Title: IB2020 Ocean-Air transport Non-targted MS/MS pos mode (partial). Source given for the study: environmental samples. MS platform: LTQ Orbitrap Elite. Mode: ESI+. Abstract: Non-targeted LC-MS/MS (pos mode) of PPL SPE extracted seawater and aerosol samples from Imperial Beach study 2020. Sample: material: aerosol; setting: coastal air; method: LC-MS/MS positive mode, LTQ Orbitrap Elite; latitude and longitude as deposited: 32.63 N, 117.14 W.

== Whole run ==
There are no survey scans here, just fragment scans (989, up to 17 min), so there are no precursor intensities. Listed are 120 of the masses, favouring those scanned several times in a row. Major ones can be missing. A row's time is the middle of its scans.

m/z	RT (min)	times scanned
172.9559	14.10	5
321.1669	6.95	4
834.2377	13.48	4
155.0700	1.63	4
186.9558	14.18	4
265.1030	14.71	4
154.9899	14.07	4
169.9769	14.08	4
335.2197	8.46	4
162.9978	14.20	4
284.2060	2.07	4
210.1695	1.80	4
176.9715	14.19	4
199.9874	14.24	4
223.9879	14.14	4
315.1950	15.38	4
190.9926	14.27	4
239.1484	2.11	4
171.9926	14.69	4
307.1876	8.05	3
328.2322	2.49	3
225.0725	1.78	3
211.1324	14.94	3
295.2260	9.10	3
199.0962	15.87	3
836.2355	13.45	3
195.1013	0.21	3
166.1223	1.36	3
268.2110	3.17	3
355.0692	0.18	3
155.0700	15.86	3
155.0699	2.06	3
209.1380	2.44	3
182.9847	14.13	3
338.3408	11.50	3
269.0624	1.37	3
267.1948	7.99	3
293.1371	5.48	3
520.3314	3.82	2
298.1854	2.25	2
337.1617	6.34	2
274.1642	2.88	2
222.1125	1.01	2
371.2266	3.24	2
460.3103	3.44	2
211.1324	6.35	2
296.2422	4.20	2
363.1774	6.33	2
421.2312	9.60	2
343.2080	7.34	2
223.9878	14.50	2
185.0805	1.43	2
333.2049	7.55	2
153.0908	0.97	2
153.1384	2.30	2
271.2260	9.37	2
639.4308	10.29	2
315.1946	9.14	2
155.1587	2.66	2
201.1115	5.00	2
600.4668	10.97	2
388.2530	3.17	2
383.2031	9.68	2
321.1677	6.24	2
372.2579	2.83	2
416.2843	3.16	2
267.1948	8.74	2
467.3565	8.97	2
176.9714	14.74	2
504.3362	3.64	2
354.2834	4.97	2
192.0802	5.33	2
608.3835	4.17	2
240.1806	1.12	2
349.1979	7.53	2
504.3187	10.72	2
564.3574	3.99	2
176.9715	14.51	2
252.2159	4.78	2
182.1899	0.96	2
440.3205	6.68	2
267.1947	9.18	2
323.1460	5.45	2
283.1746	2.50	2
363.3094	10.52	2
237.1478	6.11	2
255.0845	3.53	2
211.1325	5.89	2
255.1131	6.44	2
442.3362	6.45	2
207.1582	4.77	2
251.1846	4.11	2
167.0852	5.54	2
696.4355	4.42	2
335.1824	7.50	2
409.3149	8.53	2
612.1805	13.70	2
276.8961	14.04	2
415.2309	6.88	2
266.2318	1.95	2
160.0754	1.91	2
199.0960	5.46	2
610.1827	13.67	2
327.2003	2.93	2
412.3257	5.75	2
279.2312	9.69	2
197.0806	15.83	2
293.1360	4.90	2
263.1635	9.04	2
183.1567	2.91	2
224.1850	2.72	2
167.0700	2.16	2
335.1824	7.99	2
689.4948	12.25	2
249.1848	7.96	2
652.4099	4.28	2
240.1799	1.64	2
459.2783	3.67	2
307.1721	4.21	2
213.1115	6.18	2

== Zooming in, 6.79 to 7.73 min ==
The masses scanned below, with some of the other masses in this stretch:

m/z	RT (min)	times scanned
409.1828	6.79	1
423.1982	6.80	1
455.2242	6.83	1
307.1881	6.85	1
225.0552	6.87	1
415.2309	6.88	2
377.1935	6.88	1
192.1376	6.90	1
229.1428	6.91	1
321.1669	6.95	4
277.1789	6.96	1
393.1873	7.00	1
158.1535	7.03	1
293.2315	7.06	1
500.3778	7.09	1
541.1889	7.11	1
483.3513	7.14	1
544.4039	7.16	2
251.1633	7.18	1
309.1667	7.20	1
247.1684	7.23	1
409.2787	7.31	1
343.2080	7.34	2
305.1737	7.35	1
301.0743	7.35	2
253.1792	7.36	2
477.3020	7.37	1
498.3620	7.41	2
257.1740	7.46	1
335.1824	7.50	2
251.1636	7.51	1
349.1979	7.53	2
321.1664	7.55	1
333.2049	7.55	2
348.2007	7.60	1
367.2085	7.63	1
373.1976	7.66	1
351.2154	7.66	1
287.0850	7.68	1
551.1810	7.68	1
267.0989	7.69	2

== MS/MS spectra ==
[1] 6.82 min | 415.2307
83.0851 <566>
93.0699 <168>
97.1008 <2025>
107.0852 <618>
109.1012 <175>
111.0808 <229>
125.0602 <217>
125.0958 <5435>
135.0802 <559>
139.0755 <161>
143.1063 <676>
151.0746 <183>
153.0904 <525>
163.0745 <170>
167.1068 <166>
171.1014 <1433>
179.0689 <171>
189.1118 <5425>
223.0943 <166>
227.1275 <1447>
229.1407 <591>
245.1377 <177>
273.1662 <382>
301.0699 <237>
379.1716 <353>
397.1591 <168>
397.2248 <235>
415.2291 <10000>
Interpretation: Ion formula C21H35O8+; adduct and structure open. (p = 0.96).
Annotated peaks: 83.0851: C6H11+; 97.1008: C7H13+; 107.0852: C8H11+; 111.0808: C7H11O+; 125.0958: C8H13O+; 135.0802: C9H11O+; 143.1063: C8H15O2+; 153.0904: C9H13O2+; 171.1014: C9H15O3+; 189.1118: C9H17O4+; 227.1275: C12H19O4+ loss of C9H16O4; 415.2291: C21H35O8+ (precursor)

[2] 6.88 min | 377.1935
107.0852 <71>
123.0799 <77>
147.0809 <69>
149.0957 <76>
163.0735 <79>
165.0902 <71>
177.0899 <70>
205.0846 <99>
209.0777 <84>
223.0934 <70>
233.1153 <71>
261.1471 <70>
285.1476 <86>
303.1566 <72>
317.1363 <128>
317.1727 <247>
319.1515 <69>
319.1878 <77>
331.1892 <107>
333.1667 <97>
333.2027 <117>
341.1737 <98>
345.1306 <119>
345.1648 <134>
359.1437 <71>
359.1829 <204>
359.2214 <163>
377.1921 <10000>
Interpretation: Ion formula probably C19H30NaO6+. (p = 0.59).
Annotated peaks: 107.0852: C8H11+; 123.0799: C8H11O+; 147.0809: C10H11O+; 149.0957: C10H13O+; 165.0902: C10H13O2+; 177.0899: C11H13O2+; 205.0846: C12H13O3+; 209.0777: C9H14NaO4+ loss of C10H16O2; 223.0934: C10H16NaO4+ loss of C9H14O2; 233.1153: C14H17O3+; 261.1471: C16H21O3+; 285.1476: C18H21O3+; 317.1363: C16H22NaO5+ loss of C3H8O; 333.1667: C17H26NaO5+ loss of C2H4O; 333.2027: C18H30NaO4+ loss of CO2; 345.1648: C18H26NaO5+ loss of CH4O; 359.1829: C19H28NaO5+ loss of H2O; 377.1921: C19H30NaO6+ (precursor)

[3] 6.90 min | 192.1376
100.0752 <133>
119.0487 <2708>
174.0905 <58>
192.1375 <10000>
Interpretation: Ion formula C12H18NO+; adduct and structure open. (p = 1.00). Likely class: Benzene and substituted derivatives.
Annotated peaks: 100.0752: C5H10NO+ loss of C7H8; 119.0487: C8H7O+ loss of C4H11N; 192.1375: C12H18NO+ (precursor)

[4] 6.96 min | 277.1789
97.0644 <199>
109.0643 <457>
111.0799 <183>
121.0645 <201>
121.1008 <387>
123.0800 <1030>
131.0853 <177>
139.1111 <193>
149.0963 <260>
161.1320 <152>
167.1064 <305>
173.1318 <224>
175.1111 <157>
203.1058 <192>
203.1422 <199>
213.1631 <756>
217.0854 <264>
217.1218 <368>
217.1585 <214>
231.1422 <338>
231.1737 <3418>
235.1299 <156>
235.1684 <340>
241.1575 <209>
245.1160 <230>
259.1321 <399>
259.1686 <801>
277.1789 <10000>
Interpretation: Ion formula C17H25O3+; adduct and structure open. (p = 1.00).
Annotated peaks: 97.0644: C6H9O+ loss of C11H16O2; 109.0643: C7H9O+ loss of C10H16O2; 111.0799: C7H11O+ loss of C10H14O2; 121.0645: C8H9O+ loss of C9H16O2; 121.1008: C9H13+ loss of C8H12O3; 123.0800: C8H11O+ loss of C9H14O2; 131.0853: C10H11+ loss of C7H14O3; 139.1111: C9H15O+ loss of C8H10O2; 149.0963: C10H13O+ loss of C7H12O2; 161.1320: C12H17+ loss of C5H8O3; 167.1064: C10H15O2+ loss of C7H10O; 173.1318: C13H17+ loss of C4H8O3; 175.1111: C12H15O+ loss of C5H10O2; 203.1058: C13H15O2+ loss of C4H10O; 203.1422: C14H19O+ loss of C3H6O2; 213.1631: C16H21+ loss of CH2O2 + H2O; 217.1218: C14H17O2+ loss of C3H8O; 217.1585: C15H21O+ loss of C2H4O2; 231.1737: C16H23O+ loss of CH2O2; 235.1684: C15H23O2+ loss of C2H2O; 241.1575: C17H21O+ loss of 2 H2O; 259.1686: C17H23O2+ loss of H2O; 277.1789: C17H25O3+ (precursor)

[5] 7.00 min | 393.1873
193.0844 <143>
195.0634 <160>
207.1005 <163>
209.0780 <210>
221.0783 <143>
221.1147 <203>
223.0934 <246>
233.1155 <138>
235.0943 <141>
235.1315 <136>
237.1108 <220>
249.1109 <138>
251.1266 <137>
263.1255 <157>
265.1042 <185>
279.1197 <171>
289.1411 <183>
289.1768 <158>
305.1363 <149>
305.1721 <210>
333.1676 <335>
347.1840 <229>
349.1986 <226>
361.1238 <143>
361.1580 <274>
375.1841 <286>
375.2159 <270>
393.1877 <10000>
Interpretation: C19H30NaO7+; most likely C19H30O7 as [M+Na]+. No structure assigned. (p = 0.71).
Annotated peaks: 193.0844: C11H13O3+; 207.1005: C12H15O3+ loss of C7H15NaO4; 209.0780: C9H14NaO4+ loss of C10H16O3; 221.0783: C10H14NaO4+ loss of C9H16O3; 221.1147: C11H18NaO3+ loss of C8H12O4; 223.0934: C10H16NaO4+ loss of C9H14O3; 233.1155: C14H17O3+; 235.0943: C11H16NaO4+ loss of C8H14O3; 235.1315: C14H19O3+ loss of C5H11NaO4; 237.1108: C13H17O4+ loss of C6H13NaO3; 249.1109: C14H17O4+; 251.1266: C14H19O4+ loss of C5H11NaO3; 263.1255: C13H20NaO4+ loss of C6H10O3; 265.1042: C12H18NaO5+ loss of C7H12O2; 279.1197: C13H20NaO5+ loss of C6H10O2; 289.1768: C16H26NaO3+ loss of C3H4O4; 349.1986: C18H30NaO5+ loss of CO2; 393.1877: C19H30NaO7+ (precursor)

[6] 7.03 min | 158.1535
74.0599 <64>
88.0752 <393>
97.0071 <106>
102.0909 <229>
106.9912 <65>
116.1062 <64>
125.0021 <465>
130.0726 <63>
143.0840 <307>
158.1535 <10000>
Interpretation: C9H20NO+; most likely C9H19NO as [M+H]+. No structure assigned.

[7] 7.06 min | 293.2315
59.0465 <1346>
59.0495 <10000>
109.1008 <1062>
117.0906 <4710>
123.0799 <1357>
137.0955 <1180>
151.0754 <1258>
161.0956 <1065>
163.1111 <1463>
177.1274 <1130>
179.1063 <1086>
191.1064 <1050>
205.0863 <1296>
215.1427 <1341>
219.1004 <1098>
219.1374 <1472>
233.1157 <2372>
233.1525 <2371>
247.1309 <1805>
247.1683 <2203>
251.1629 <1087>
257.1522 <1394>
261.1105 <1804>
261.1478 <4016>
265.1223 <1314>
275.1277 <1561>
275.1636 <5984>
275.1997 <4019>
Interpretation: Ion formula probably C15H33O5+.

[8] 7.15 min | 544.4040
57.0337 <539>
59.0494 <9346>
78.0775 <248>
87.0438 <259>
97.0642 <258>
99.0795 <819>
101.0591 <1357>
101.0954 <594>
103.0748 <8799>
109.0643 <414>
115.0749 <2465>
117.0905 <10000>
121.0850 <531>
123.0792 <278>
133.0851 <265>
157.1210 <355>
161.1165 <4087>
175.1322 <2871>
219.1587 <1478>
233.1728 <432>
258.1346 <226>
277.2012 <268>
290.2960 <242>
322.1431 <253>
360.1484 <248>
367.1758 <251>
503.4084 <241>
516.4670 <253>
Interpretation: C26H58NO10+; most likely C26H54O10 as [M+NH4]+. No structure assigned. (p = 0.98). Likely class: Organooxygen compounds.
Annotated peaks: 57.0337: C3H5O+; 59.0494: C3H7O+; 99.0795: C6H11O+; 101.0591: C5H9O2+; 101.0954: C6H13O+; 103.0748: C5H11O2+; 109.0643: C7H9O+; 115.0749: C6H11O2+; 117.0905: C6H13O2+; 121.0850: C5H13O3+; 161.1165: C8H17O3+; 175.1322: C9H19O3+; 219.1587: C11H23O4+; 233.1728: C12H25O4+

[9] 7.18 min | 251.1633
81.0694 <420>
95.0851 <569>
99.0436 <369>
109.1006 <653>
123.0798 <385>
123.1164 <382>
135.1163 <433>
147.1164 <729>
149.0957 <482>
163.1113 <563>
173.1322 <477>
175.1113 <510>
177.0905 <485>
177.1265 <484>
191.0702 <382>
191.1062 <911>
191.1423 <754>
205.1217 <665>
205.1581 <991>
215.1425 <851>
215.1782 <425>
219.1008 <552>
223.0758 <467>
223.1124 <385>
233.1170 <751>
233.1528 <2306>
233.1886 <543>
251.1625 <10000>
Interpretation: C15H23O3+; most likely C15H22O3 as [M+H]+. No structure assigned. (p = 0.89).
Annotated peaks: 81.0694: C6H9+ loss of C9H14O3; 95.0851: C7H11+ loss of C8H12O3; 99.0436: C5H7O2+ loss of C10H16O; 109.1006: C8H13+ loss of C7H10O3; 123.0798: C8H11O+ loss of C7H12O2; 123.1164: C9H15+ loss of C6H8O3; 135.1163: C10H15+ loss of C5H8O3; 147.1164: C11H15+ loss of C4H8O3; 149.0957: C10H13O+ loss of C5H10O2; 163.1113: C11H15O+ loss of C4H8O2; 173.1322: C13H17+ loss of C2H6O3; 175.1113: C12H15O+ loss of C3H8O2; 177.0905: C11H13O2+ loss of C4H10O; 177.1265: C12H17O+ loss of C3H6O2; 191.1062: C12H15O2+ loss of C3H8O; 191.1423: C13H19O+ loss of C2H4O2; 205.1217: C13H17O2+ loss of C2H6O; 205.1581: C14H21O+ loss of CH2O2; 215.1425: C15H19O+ loss of 2 H2O; 233.1528: C15H21O2+ loss of H2O; 251.1625: C15H23O3+ (precursor)

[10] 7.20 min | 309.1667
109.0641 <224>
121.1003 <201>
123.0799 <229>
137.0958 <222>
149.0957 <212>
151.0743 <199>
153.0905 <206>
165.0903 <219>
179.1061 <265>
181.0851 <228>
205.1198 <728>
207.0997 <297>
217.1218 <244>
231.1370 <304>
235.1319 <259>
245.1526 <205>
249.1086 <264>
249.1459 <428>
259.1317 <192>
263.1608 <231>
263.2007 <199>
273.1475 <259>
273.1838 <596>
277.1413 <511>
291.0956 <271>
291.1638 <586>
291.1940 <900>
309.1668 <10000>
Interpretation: Ion formula probably C15H26NaO5+. (p = 0.53).
Annotated peaks: 109.0641: C7H9O+; 121.1003: C9H13+ loss of C6H13NaO5; 123.0799: C8H11O+ loss of C7H15NaO4; 137.0958: C9H13O+ loss of C6H13NaO4; 149.0957: C10H13O+; 151.0743: C9H11O2+; 153.0905: C9H13O2+ loss of C6H13NaO3; 165.0903: C10H13O2+; 179.1061: C11H15O2+; 181.0851: C10H13O3+; 205.1198: C11H18NaO2+ loss of C4H8O3; 217.1218: C14H17O2+; 231.1370: C15H19O2+; 235.1319: C14H19O3+; 249.1086: C12H18NaO4+ loss of C3H8O; 249.1459: C13H22NaO3+ loss of C2H4O2; 263.1608: C14H24NaO3+ loss of CH2O2; 277.1413: C14H22NaO4+ loss of CH4O; 309.1668: C15H26NaO5+ (precursor)

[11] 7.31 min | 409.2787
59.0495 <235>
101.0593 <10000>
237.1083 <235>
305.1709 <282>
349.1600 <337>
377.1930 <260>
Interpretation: Ion formula probably C20H41O8+. This ion alone may not settle the call. (p = 0.75).
Annotated peaks: 101.0593: C5H9O2+

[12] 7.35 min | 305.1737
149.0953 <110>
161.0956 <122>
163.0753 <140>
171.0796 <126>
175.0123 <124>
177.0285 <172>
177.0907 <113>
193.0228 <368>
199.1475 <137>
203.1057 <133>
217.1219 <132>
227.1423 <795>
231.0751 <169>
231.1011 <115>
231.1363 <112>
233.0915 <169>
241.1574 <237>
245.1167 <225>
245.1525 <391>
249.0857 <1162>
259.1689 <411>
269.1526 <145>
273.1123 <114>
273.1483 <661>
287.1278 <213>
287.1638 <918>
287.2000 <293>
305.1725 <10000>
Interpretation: C18H25O4+; most likely C18H24O4 as [M+H]+. No structure assigned. (p = 0.80).
Annotated peaks: 149.0953: C10H13O+ loss of C8H12O3; 161.0956: C11H13O+ loss of C7H12O3; 163.0753: C10H11O2+ loss of C8H14O2; 171.0796: C12H11O+ loss of C6H14O3; 177.0907: C11H13O2+ loss of C7H12O2; 199.1475: C15H19+ loss of C3H6O4; 203.1057: C13H15O2+ loss of C5H10O2; 217.1219: C14H17O2+ loss of C4H8O2; 227.1423: C16H19O+ loss of C2H6O3; 231.1011: C14H15O3+ loss of C4H10O; 231.1363: C15H19O2+ loss of C3H6O2; 241.1574: C17H21O+ loss of CH2O2 + H2O; 245.1167: C15H17O3+ loss of C3H8O; 245.1525: C16H21O2+ loss of C2H4O2; 259.1689: C17H23O2+ loss of CH2O2; 269.1526: C18H21O2+ loss of 2 H2O; 273.1483: C17H21O3+ loss of CH4O; 287.1638: C18H23O3+ loss of H2O; 305.1725: C18H25O4+ (precursor)

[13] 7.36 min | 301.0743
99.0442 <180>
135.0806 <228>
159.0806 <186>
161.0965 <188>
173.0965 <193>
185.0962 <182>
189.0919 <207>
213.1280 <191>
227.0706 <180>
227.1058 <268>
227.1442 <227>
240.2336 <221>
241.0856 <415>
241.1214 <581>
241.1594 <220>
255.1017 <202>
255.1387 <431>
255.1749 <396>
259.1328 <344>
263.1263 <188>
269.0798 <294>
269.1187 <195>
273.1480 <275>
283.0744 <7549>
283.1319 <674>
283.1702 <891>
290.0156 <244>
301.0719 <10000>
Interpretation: Probably not a sample metabolite as such: calcium adduct ion, CaC12H20NO3Cl+. (p = 0.58)

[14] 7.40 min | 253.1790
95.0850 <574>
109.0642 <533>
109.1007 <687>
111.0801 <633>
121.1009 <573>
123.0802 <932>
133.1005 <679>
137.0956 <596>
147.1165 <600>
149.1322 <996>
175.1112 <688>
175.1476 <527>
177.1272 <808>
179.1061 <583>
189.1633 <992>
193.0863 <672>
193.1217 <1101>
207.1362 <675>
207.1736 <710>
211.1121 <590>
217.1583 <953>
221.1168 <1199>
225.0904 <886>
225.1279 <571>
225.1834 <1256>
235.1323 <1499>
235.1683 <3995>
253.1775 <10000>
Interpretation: C15H25O3+; most likely C15H24O3 as [M+H]+. No structure assigned. (p = 0.84).
Annotated peaks: 95.0850: C7H11+ loss of C8H14O3; 109.0642: C7H9O+ loss of C8H16O2; 109.1007: C8H13+ loss of C7H12O3; 111.0801: C7H11O+ loss of C8H14O2; 121.1009: C9H13+ loss of C6H12O3; 123.0802: C8H11O+ loss of C7H14O2; 133.1005: C10H13+ loss of C5H12O3; 137.0956: C9H13O+ loss of C6H12O2; 147.1165: C11H15+ loss of C4H10O3; 149.1322: C11H17+ loss of C4H8O3; 175.1112: C12H15O+; 175.1476: C13H19+ loss of C2H6O3; 177.1272: C12H17O+ loss of C3H8O2; 179.1061: C11H15O2+ loss of C4H10O; 189.1633: C14H21+ loss of CH2O2 + H2O; 193.1217: C12H17O2+ loss of C3H8O; 207.1362: C13H19O2+ loss of C2H6O; 207.1736: C14H23O+ loss of CH2O2; 217.1583: C15H21O+ loss of 2 H2O; 225.1834: C14H25O2+ loss of CO; 235.1683: C15H23O2+ loss of H2O; 253.1775: C15H25O3+ (precursor)

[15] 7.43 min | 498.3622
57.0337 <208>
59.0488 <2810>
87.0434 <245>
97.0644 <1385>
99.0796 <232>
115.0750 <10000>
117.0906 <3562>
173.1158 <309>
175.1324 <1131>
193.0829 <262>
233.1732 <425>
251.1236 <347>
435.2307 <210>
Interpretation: C24H52NO9+; most likely C24H48O9 as [M+NH4]+. No structure assigned. (p = 0.85). Likely class: Organooxygen compounds.
Annotated peaks: 59.0488: C3H7O+; 97.0644: C6H9O+; 115.0750: C6H11O2+; 117.0906: C6H13O2+; 175.1324: C9H19O3+; 233.1732: C12H25O4+

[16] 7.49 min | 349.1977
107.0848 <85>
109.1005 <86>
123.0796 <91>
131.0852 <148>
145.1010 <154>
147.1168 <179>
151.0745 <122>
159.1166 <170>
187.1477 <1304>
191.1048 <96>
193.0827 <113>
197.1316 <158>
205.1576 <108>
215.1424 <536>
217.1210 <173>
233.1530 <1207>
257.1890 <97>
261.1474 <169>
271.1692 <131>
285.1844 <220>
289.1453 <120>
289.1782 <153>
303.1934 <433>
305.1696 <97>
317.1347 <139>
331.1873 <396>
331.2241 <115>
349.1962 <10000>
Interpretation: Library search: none. Formula candidates: C18H30NaO5+, score 0.31. Precursor loses H2O to 331.1873. Low-mass fragments fit 159.1166 C12H15+, 147.1168 C11H15+, 145.1010 C11H13+, 131.0852 C10H11+, 109.1005 C8H13+, 107.0848 C8H11+.

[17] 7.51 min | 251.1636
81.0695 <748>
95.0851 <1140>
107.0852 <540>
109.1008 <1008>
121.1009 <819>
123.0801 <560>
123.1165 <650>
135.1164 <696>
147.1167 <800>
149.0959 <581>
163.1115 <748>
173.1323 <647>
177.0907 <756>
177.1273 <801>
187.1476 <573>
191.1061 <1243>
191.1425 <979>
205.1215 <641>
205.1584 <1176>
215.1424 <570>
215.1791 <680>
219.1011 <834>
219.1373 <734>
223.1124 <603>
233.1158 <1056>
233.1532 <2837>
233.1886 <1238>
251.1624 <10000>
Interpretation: C15H23O3+; most likely C15H22O3 as [M+H]+. No structure assigned. (p = 0.87).
Annotated peaks: 81.0695: C6H9+ loss of C9H14O3; 95.0851: C7H11+ loss of C8H12O3; 107.0852: C8H11+ loss of C7H12O3; 109.1008: C8H13+ loss of C7H10O3; 121.1009: C9H13+ loss of C6H10O3; 123.0801: C8H11O+ loss of C7H12O2; 123.1165: C9H15+ loss of C6H8O3; 135.1164: C10H15+ loss of C5H8O3; 147.1167: C11H15+ loss of C4H8O3; 149.0959: C10H13O+ loss of C5H10O2; 163.1115: C11H15O+ loss of C4H8O2; 173.1323: C13H17+ loss of C2H6O3; 177.0907: C11H13O2+ loss of C4H10O; 177.1273: C12H17O+ loss of C3H6O2; 187.1476: C14H19+ loss of CH2O2 + H2O; 191.1061: C12H15O2+ loss of C3H8O; 191.1425: C13H19O+ loss of C2H4O2; 205.1215: C13H17O2+ loss of C2H6O; 205.1584: C14H21O+ loss of CH2O2; 215.1424: C15H19O+ loss of 2 H2O; 219.1373: C14H19O2+ loss of CH4O; 233.1532: C15H21O2+ loss of H2O; 251.1624: C15H23O3+ (precursor)

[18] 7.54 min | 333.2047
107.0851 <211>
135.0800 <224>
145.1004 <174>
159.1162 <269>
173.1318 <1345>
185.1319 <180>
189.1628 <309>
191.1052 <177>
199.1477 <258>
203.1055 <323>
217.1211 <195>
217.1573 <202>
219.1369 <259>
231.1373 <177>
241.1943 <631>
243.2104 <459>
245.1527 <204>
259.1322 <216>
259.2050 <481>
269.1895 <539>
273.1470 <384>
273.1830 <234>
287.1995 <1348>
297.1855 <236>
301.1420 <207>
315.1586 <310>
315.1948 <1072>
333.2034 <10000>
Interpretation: Ion formula C20H29O4+; adduct and structure open. (p = 1.00).
Annotated peaks: 107.0851: C8H11+; 135.0800: C9H11O+ loss of C11H18O3; 145.1004: C11H13+ loss of C9H16O4; 159.1162: C12H15+ loss of C8H14O4; 173.1318: C13H17+ loss of C7H12O4; 185.1319: C14H17+ loss of C6H12O4; 189.1628: C14H21+ loss of C6H8O4; 191.1052: C12H15O2+ loss of C8H14O2; 199.1477: C15H19+ loss of C5H10O4; 203.1055: C13H15O2+ loss of C7H14O2; 217.1211: C14H17O2+ loss of C6H12O2; 217.1573: C15H21O+ loss of C5H8O3; 219.1369: C14H19O2+ loss of C6H10O2; 231.1373: C15H19O2+ loss of C5H10O2; 241.1943: C18H25+ loss of C2H4O4; 243.2104: C18H27+ loss of C2H2O4; 245.1527: C16H21O2+ loss of C4H8O2; 259.1322: C16H19O3+ loss of C4H10O; 259.2050: C18H27O+ loss of C2H2O3; 269.1895: C19H25O+ loss of CH2O2 + H2O; 273.1470: C17H21O3+ loss of C3H8O; 273.1830: C18H25O2+ loss of C2H4O2; 287.1995: C19H27O2+ loss of CH2O2; 315.1948: C20H27O3+ loss of H2O; 333.2034: C20H29O4+ (precursor)

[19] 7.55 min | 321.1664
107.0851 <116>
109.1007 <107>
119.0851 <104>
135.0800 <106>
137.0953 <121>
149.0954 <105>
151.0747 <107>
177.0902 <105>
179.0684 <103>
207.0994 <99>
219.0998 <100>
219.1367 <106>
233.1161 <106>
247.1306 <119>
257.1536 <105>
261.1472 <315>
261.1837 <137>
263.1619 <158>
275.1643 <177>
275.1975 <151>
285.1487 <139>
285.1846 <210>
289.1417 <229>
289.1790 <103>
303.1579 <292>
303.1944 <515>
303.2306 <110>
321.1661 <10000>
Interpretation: C16H26NaO5+; most likely C16H26O5 as [M+Na]+. No structure assigned.

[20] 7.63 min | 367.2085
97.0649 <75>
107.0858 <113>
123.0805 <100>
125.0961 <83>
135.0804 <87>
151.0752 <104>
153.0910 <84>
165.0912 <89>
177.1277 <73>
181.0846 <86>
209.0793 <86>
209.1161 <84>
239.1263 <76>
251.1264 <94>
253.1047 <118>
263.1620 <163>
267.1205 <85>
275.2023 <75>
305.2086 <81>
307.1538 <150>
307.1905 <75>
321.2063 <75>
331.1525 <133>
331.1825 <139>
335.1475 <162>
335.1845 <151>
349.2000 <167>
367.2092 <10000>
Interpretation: Ion formula probably C18H32NaO6+. A better scan would help confirm this. (p = 0.78).
Annotated peaks: 97.0649: C6H9O+; 107.0858: C8H11+; 123.0805: C8H11O+; 125.0961: C8H13O+; 135.0804: C9H11O+; 151.0752: C9H11O2+; 153.0910: C9H13O2+; 165.0912: C10H13O2+; 177.1277: C12H17O+; 181.0846: C10H13O3+; 209.1161: C12H17O3+; 239.1263: C13H19O4+; 253.1047: C11H18NaO5+ loss of C7H14O; 267.1205: C12H20NaO5+ loss of C6H12O; 305.2086: C17H30NaO3+ loss of CH2O3; 307.1905: C18H27O4+; 367.2092: C18H32NaO6+ (precursor)

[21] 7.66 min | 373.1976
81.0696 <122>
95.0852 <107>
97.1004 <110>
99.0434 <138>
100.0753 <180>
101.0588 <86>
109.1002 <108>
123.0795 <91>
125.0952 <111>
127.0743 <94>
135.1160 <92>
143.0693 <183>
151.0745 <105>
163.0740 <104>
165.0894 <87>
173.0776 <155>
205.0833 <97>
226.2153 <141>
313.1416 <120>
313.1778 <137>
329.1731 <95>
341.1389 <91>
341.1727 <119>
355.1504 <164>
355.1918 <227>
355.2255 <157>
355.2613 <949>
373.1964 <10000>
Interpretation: Ion formula probably C20H30NaO5+.

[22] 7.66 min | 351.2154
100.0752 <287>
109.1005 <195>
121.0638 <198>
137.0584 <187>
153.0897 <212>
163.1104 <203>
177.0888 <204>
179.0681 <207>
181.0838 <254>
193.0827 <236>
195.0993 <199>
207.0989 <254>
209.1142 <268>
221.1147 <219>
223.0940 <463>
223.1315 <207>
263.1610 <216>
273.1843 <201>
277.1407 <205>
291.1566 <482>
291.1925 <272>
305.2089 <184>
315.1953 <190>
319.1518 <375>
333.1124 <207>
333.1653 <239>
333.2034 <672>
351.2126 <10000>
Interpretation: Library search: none. No formula scored well. Precursor loses H2O to 333.2034, CH2O2 to 305.2089, C2H4O2 to 291.1925. Low-mass fragments fit 109.1005 C8H13+.

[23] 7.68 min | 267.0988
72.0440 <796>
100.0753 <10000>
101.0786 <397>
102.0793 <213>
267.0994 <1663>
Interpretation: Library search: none. No formula scored well. Low-mass fragments fit 100.0753 C5H10NO+, 72.0440 C3H6NO+.

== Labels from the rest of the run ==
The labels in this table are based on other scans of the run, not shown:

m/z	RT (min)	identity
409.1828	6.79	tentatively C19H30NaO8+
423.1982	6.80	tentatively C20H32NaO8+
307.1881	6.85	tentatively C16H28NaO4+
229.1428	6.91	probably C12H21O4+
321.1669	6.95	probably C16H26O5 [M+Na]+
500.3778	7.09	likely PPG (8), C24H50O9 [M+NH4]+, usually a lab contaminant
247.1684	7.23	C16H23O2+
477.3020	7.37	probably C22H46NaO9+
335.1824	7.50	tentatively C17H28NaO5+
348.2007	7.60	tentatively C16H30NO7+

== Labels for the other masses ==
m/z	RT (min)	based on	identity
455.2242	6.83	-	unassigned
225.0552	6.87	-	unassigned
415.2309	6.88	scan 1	C21H35O8+
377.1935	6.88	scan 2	tentatively C19H30NaO6+
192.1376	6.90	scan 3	C12H18NO+
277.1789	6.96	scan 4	C17H25O3+
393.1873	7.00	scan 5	probably C19H30O7 [M+Na]+
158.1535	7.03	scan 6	probably C9H19NO [M+H]+
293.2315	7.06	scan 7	tentatively C15H33O5+
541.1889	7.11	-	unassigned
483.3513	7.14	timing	probably [M+H]+ of the molecule that gives 500.3778 (likely PPG (8)), usually a lab contaminant
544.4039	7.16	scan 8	probably C26H54O10 [M+NH4]+
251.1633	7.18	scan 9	probably C15H22O3 [M+H]+
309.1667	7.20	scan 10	tentatively C15H26NaO5+
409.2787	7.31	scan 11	tentatively C20H41O8+
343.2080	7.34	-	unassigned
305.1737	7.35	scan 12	probably C18H24O4 [M+H]+
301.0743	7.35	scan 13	probably a calcium adduct ion
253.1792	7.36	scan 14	probably C15H24O3 [M+H]+
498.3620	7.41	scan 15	probably C24H48O9 [M+NH4]+
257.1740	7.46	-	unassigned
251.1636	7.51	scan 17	probably C15H22O3 [M+H]+
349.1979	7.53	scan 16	unassigned
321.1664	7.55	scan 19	probably C16H26O5 [M+Na]+
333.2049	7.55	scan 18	C20H29O4+
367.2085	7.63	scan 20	tentatively C18H32NaO6+
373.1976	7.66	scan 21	tentatively C20H30NaO5+
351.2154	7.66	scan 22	unassigned
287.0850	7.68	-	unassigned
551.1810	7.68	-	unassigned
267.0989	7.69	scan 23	unassigned

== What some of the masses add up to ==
- At 7.09 min, 2 masses probably come from one molecule, likely PPG (8) (C24H50O9), usually a lab contaminant: 500.3778 [M+NH4]+ and 483.3513 [M+H]+.